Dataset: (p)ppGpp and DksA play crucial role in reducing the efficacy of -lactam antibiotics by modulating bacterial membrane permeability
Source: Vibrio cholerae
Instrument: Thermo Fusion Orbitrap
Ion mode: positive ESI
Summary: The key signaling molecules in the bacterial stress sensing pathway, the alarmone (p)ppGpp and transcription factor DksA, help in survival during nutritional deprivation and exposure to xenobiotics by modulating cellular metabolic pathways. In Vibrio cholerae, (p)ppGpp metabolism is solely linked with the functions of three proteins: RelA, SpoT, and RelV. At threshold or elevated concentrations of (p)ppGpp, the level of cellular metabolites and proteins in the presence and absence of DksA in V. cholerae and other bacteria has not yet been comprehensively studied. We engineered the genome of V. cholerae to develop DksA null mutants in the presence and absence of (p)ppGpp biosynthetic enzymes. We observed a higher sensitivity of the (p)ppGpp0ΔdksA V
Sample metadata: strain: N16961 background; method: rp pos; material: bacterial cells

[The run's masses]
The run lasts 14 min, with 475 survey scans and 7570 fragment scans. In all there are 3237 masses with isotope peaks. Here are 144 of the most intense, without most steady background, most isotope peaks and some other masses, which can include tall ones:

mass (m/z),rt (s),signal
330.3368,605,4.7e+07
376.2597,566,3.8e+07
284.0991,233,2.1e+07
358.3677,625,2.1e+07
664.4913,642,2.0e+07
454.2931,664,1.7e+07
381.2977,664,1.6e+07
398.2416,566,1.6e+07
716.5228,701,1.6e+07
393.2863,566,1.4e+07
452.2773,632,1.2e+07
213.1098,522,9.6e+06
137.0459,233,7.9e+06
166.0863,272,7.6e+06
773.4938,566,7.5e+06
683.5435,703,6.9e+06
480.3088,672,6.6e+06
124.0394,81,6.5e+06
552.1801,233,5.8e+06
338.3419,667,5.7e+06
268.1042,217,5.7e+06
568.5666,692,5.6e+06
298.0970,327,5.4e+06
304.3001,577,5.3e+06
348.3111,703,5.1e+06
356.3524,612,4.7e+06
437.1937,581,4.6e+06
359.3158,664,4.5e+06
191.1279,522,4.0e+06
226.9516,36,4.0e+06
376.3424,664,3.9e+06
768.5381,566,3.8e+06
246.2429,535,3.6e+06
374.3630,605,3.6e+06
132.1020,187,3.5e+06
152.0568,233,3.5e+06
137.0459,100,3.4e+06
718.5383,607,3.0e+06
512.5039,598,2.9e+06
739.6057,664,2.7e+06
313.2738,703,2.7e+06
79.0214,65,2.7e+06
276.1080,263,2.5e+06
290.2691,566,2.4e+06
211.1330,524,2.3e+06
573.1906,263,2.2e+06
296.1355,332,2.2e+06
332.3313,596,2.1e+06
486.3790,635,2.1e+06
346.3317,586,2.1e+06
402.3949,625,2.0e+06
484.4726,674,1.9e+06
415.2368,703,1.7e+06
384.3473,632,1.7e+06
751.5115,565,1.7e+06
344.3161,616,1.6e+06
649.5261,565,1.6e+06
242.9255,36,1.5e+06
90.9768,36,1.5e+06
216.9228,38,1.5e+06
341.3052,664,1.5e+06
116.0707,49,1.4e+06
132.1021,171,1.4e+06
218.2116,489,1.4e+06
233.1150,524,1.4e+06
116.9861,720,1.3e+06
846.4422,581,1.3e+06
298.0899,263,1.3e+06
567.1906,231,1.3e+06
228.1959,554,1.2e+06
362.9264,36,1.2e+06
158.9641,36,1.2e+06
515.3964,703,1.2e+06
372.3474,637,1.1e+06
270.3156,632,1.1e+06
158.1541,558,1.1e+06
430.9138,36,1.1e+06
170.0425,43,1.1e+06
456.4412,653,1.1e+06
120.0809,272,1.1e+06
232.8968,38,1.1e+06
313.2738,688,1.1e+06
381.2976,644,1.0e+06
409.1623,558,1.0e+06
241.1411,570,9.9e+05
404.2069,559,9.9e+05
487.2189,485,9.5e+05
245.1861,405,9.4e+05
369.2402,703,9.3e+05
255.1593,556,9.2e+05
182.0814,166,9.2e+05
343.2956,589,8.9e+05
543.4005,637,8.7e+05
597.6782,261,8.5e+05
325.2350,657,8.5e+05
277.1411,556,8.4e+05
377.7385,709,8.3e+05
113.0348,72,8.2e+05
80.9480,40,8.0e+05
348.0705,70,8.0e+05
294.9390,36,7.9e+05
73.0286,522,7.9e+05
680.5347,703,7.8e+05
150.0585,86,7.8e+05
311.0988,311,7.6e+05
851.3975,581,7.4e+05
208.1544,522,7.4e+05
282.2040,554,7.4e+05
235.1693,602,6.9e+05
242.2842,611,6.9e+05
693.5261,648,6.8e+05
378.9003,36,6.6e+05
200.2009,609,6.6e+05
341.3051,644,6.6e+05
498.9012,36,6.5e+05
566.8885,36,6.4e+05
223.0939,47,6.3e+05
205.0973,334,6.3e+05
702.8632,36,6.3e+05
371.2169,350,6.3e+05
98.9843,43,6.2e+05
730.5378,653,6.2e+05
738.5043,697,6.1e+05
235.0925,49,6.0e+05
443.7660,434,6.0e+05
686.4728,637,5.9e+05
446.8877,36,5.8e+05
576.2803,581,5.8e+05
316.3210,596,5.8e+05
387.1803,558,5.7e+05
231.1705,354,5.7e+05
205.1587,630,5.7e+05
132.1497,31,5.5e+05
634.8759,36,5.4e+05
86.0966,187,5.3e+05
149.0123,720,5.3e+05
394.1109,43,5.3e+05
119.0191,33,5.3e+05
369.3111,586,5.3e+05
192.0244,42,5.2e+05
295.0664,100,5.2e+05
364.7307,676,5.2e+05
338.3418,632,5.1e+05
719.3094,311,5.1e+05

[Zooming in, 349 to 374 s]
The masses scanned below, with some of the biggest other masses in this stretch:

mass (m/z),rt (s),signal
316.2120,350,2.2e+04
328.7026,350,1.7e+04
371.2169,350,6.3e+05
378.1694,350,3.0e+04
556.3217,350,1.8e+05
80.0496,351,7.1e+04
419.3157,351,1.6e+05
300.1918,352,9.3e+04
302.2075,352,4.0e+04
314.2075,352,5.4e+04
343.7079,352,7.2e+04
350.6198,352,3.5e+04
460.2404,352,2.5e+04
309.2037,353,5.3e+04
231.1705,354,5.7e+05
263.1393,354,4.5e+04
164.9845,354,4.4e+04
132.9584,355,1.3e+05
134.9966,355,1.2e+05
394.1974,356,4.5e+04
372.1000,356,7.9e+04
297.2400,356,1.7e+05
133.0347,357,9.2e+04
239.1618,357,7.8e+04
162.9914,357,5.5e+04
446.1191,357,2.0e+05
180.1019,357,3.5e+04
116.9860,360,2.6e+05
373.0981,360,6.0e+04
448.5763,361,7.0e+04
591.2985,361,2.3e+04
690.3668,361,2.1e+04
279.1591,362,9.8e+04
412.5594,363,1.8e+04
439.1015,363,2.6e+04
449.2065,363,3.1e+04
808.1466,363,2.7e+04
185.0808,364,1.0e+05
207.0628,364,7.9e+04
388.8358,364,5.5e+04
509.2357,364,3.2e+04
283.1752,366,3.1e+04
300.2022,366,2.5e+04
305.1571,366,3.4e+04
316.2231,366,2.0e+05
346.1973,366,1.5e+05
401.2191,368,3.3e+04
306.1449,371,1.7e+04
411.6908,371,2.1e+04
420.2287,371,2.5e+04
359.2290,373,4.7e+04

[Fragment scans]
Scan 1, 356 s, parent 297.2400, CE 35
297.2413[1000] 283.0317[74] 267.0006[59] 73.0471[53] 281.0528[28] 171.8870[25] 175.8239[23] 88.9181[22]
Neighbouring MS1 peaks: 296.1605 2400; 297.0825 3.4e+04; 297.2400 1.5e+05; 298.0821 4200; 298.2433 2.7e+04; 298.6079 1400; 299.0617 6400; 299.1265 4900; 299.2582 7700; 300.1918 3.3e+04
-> Composition C16H34NaO3+; not identified further. This ion alone may not settle the call.

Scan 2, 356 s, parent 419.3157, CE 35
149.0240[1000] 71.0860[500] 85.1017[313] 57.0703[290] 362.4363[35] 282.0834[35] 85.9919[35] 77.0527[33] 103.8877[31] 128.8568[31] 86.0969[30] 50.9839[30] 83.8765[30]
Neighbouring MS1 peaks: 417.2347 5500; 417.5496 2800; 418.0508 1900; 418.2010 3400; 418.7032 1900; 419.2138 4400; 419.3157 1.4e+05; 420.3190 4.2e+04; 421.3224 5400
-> Tentative formulas, best first: C26H43O4+, score 0.88. The first would be C26H42O4 as [M+H]+. Assuming C26H43O4+: assigned product ions: 149.0240 C8H5O3+, 85.1017 C6H13+, 71.0860 C5H11+, 57.0703 C4H9+. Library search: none.

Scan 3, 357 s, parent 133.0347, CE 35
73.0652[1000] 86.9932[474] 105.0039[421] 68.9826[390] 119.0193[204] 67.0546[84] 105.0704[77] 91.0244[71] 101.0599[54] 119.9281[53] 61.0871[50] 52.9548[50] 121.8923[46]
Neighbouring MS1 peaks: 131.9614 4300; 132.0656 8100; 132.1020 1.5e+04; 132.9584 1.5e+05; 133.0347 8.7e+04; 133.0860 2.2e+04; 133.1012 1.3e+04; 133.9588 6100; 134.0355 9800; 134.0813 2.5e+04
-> Probably not a sample metabolite as such: magnesium adduct ion, MgC3H9O4+. Estimated probability 0.97. The spectrum may be mixed.

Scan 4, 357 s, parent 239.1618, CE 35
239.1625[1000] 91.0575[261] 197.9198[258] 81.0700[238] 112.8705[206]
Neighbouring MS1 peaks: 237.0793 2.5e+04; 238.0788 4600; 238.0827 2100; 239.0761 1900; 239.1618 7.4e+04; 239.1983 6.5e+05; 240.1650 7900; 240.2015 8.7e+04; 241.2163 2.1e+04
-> Likely siloxane background ion. A better scan would help confirm this. Estimated probability 0.93. The spectrum may be mixed.

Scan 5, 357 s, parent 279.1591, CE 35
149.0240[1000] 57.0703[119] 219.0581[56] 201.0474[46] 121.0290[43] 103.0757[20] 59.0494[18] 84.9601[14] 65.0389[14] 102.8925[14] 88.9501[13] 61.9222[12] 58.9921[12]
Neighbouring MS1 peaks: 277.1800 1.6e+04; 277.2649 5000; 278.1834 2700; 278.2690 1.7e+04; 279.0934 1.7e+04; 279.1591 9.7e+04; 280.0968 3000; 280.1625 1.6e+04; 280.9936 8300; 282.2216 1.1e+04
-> [M+H]+ of C16H22O4; probably Dibutyl phthalate, CCCCOC(=O)c1ccccc1C(=O)OCCCC or a near isomer. Estimated probability 0.82. Class: Benzene and substituted derivatives.
Peaks:
m/z 149.0240 C8H5O3+
m/z 121.0290 C7H5O2+
m/z 57.0703 C4H9+

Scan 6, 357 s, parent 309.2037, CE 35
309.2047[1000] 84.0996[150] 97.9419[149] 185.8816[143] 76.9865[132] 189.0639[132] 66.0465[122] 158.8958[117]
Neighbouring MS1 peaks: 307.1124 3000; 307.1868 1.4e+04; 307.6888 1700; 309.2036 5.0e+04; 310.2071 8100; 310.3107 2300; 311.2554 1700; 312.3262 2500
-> Composition C16H30NaO4+; not identified further. This ion alone may not settle the call.

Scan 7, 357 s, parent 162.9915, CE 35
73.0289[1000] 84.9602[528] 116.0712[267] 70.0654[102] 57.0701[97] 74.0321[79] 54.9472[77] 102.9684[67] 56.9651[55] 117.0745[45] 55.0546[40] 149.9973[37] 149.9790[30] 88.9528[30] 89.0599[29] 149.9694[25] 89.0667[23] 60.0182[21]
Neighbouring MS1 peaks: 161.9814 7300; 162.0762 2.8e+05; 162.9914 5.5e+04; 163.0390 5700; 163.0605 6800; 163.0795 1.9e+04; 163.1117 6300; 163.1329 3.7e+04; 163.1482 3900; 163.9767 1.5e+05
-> Formula: undetermined. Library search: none. The spectrum may be mixed.

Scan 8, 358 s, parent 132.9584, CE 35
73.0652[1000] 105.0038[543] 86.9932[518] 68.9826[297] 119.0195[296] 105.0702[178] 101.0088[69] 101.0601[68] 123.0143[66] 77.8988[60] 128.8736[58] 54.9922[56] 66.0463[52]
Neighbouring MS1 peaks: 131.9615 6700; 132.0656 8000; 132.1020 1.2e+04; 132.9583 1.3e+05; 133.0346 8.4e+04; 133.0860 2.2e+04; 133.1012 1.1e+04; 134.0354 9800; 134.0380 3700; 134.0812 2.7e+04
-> Formula: undetermined. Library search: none.

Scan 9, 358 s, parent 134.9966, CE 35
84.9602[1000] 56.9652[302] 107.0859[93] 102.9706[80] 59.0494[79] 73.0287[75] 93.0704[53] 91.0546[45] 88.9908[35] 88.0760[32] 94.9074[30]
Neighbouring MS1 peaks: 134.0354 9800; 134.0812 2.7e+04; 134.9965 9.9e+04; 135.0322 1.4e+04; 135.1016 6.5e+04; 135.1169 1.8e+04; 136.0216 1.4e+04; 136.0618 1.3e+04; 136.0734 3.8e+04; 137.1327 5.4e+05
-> Probably not a sample metabolite as such: calcium adduct ion, CaC2H7O4+. Estimated probability 0.78. The spectrum may be mixed.

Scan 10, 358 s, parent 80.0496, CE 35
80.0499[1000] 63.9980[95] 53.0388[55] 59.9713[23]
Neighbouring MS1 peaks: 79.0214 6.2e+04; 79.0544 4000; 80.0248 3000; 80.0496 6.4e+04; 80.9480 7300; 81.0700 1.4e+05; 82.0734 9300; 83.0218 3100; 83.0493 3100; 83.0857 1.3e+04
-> Tentative composition C5H6N+.

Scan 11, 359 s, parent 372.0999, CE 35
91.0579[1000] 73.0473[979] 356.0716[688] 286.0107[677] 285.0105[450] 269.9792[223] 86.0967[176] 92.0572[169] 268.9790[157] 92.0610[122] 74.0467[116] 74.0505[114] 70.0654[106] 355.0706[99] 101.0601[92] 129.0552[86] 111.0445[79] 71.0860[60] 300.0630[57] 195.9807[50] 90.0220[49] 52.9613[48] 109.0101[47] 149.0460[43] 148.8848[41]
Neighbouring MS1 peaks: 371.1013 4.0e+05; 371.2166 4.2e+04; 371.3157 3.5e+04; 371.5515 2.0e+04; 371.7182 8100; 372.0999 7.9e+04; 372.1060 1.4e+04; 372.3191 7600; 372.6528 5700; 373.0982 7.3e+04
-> Fragments with one fitting formula: 129.0552 C6H9O3+, 111.0445 C6H7O2+, 101.0601 C5H9O2+, 86.0967 C5H12N+, 71.0860 C5H11+, 70.0654 C4H8N+. Possible markers: 86.0967 (leucine or isoleucine immonium). Formula: undetermined. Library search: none.

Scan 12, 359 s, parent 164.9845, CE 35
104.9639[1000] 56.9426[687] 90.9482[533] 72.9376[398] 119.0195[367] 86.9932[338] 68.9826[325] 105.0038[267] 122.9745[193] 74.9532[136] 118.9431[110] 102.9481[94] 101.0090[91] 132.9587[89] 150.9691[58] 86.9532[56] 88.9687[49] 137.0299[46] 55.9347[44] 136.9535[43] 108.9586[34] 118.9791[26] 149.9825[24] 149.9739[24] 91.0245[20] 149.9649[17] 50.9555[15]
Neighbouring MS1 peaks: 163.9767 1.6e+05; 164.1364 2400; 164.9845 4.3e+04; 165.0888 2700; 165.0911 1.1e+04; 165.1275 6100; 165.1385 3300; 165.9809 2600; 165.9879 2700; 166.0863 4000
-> Likely inorganic or metal-containing ion. Estimated probability 0.80.

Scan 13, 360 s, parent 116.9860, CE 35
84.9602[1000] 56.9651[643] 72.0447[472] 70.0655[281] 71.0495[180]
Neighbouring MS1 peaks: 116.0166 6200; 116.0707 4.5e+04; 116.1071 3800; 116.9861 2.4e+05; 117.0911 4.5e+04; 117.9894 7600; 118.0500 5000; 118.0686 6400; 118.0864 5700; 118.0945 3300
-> Likely inorganic or metal-containing ion. A better scan would help confirm this. Estimated probability 0.78.

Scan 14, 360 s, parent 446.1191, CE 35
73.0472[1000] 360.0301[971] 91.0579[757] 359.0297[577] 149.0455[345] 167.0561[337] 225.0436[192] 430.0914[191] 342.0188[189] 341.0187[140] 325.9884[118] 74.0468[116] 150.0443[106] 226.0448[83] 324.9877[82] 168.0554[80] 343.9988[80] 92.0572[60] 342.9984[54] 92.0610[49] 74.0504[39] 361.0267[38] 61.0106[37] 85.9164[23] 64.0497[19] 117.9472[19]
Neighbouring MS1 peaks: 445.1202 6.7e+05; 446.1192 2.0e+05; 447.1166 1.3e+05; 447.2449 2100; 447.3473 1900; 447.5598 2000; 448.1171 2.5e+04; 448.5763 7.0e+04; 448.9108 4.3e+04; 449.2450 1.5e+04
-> Likely siloxane background ion. Estimated probability 0.95.

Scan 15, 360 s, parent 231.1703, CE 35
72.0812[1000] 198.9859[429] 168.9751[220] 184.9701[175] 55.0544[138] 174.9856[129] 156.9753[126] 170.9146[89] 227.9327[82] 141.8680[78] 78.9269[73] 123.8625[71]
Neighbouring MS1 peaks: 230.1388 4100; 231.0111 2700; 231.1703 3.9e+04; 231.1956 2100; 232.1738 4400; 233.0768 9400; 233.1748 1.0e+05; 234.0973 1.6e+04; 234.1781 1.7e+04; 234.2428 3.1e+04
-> Ion C11H23N2O3+, likely [M+H]+ of C11H22N2O3; structure open. Estimated probability 0.71. Class: Carboxylic acids and derivatives.
Peaks:
m/z 72.0812 C4H10N+
m/z 55.0544 C4H7+
Candidates for C11H22N2O3 [M+H]+, with the chance of each:
ValylIsoleucine, CCC(C)C(NC(=O)C(N)C(C)C)C(=O)O: 14%
Valylleucine, CC(C)CC(NC(=O)C(N)C(C)C)C(=O)O: 5%
none of these: 81%

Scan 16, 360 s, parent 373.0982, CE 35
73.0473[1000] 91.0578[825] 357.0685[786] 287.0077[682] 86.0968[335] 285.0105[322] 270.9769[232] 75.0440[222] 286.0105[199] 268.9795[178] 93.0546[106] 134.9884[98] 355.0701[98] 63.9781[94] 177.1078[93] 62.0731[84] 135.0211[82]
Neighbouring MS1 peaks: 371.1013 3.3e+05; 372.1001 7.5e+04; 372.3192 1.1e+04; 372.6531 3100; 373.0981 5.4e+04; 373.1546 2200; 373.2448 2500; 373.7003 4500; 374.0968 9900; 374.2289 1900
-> Likely siloxane background ion. Estimated probability 0.95.

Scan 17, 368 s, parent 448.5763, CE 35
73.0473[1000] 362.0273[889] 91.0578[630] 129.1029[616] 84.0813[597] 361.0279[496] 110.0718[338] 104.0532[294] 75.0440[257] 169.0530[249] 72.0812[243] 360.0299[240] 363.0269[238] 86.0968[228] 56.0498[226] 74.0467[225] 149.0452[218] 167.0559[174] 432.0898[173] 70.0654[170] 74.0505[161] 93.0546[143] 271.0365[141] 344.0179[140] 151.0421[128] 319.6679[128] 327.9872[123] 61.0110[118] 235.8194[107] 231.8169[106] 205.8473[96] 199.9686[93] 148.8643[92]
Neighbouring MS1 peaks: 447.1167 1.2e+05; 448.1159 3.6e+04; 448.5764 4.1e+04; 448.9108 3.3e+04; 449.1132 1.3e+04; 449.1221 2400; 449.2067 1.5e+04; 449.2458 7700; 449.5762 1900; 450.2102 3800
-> Likely multiply charged ion. This ion alone may not settle the call. Estimated probability 0.90. The spectrum may be mixed.

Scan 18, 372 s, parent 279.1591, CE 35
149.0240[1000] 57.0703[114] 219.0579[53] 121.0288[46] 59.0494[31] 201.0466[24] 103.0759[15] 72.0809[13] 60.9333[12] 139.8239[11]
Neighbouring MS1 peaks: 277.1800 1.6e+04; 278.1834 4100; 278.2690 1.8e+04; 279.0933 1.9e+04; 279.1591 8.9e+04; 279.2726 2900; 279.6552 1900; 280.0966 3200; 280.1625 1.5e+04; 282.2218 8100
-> [M+H]+ of C16H22O4; probably Dibutyl phthalate, CCCCOC(=O)c1ccccc1C(=O)OCCCC or a near isomer. Estimated probability 0.82. Class: Benzene and substituted derivatives.
Peaks:
m/z 149.0240 C8H5O3+
m/z 121.0288 C7H5O2+
m/z 57.0703 C4H9+

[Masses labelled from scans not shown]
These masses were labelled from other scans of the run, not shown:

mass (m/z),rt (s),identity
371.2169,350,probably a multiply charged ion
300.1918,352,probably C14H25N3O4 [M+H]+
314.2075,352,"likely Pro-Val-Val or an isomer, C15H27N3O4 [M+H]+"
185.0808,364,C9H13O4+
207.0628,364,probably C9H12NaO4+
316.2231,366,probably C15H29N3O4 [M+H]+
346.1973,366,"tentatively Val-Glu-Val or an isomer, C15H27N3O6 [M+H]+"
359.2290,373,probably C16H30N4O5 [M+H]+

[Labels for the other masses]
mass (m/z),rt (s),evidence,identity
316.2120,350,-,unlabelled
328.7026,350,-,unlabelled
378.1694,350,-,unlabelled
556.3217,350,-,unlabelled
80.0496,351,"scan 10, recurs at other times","tentatively C5H6N+ (perhaps background, or a peak's tail)"
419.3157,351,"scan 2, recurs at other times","unlabelled (perhaps background, or a peak's tail)"
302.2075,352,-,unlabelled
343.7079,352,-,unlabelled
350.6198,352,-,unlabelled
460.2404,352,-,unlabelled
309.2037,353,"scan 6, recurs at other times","probably C16H30NaO4+ (perhaps background, or a peak's tail)"
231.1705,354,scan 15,probably C11H22N2O3 [M+H]+
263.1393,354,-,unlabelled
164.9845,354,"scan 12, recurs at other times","probably an inorganic or metal-containing ion (perhaps background, or a peak's tail)"
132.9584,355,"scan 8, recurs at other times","unlabelled (perhaps background, or a peak's tail)"
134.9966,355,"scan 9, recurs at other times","probably a calcium adduct ion (perhaps background, or a peak's tail)"
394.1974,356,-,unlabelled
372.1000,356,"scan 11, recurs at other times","unlabelled (perhaps background, or a peak's tail)"
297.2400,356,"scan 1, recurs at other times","probably C16H34NaO3+ (perhaps background, or a peak's tail)"
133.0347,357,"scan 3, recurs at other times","probably a magnesium adduct ion (perhaps background, or a peak's tail)"
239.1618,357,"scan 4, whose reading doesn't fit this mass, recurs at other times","unlabelled (perhaps background, or a peak's tail)"
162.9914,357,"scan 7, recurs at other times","unlabelled (perhaps background, or a peak's tail)"
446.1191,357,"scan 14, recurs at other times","probably a siloxane background ion (perhaps background, or a peak's tail)"
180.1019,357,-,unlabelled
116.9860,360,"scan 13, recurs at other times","probably an inorganic or metal-containing ion (perhaps background, or a peak's tail)"
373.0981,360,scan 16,probably a siloxane background ion
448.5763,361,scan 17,probably a multiply charged ion
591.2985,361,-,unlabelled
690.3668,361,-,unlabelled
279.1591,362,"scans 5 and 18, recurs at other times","likely Dibutyl phthalate or an isomer, C16H22O4 [M+H]+, usually a lab contaminant (perhaps background, or a peak's tail)"
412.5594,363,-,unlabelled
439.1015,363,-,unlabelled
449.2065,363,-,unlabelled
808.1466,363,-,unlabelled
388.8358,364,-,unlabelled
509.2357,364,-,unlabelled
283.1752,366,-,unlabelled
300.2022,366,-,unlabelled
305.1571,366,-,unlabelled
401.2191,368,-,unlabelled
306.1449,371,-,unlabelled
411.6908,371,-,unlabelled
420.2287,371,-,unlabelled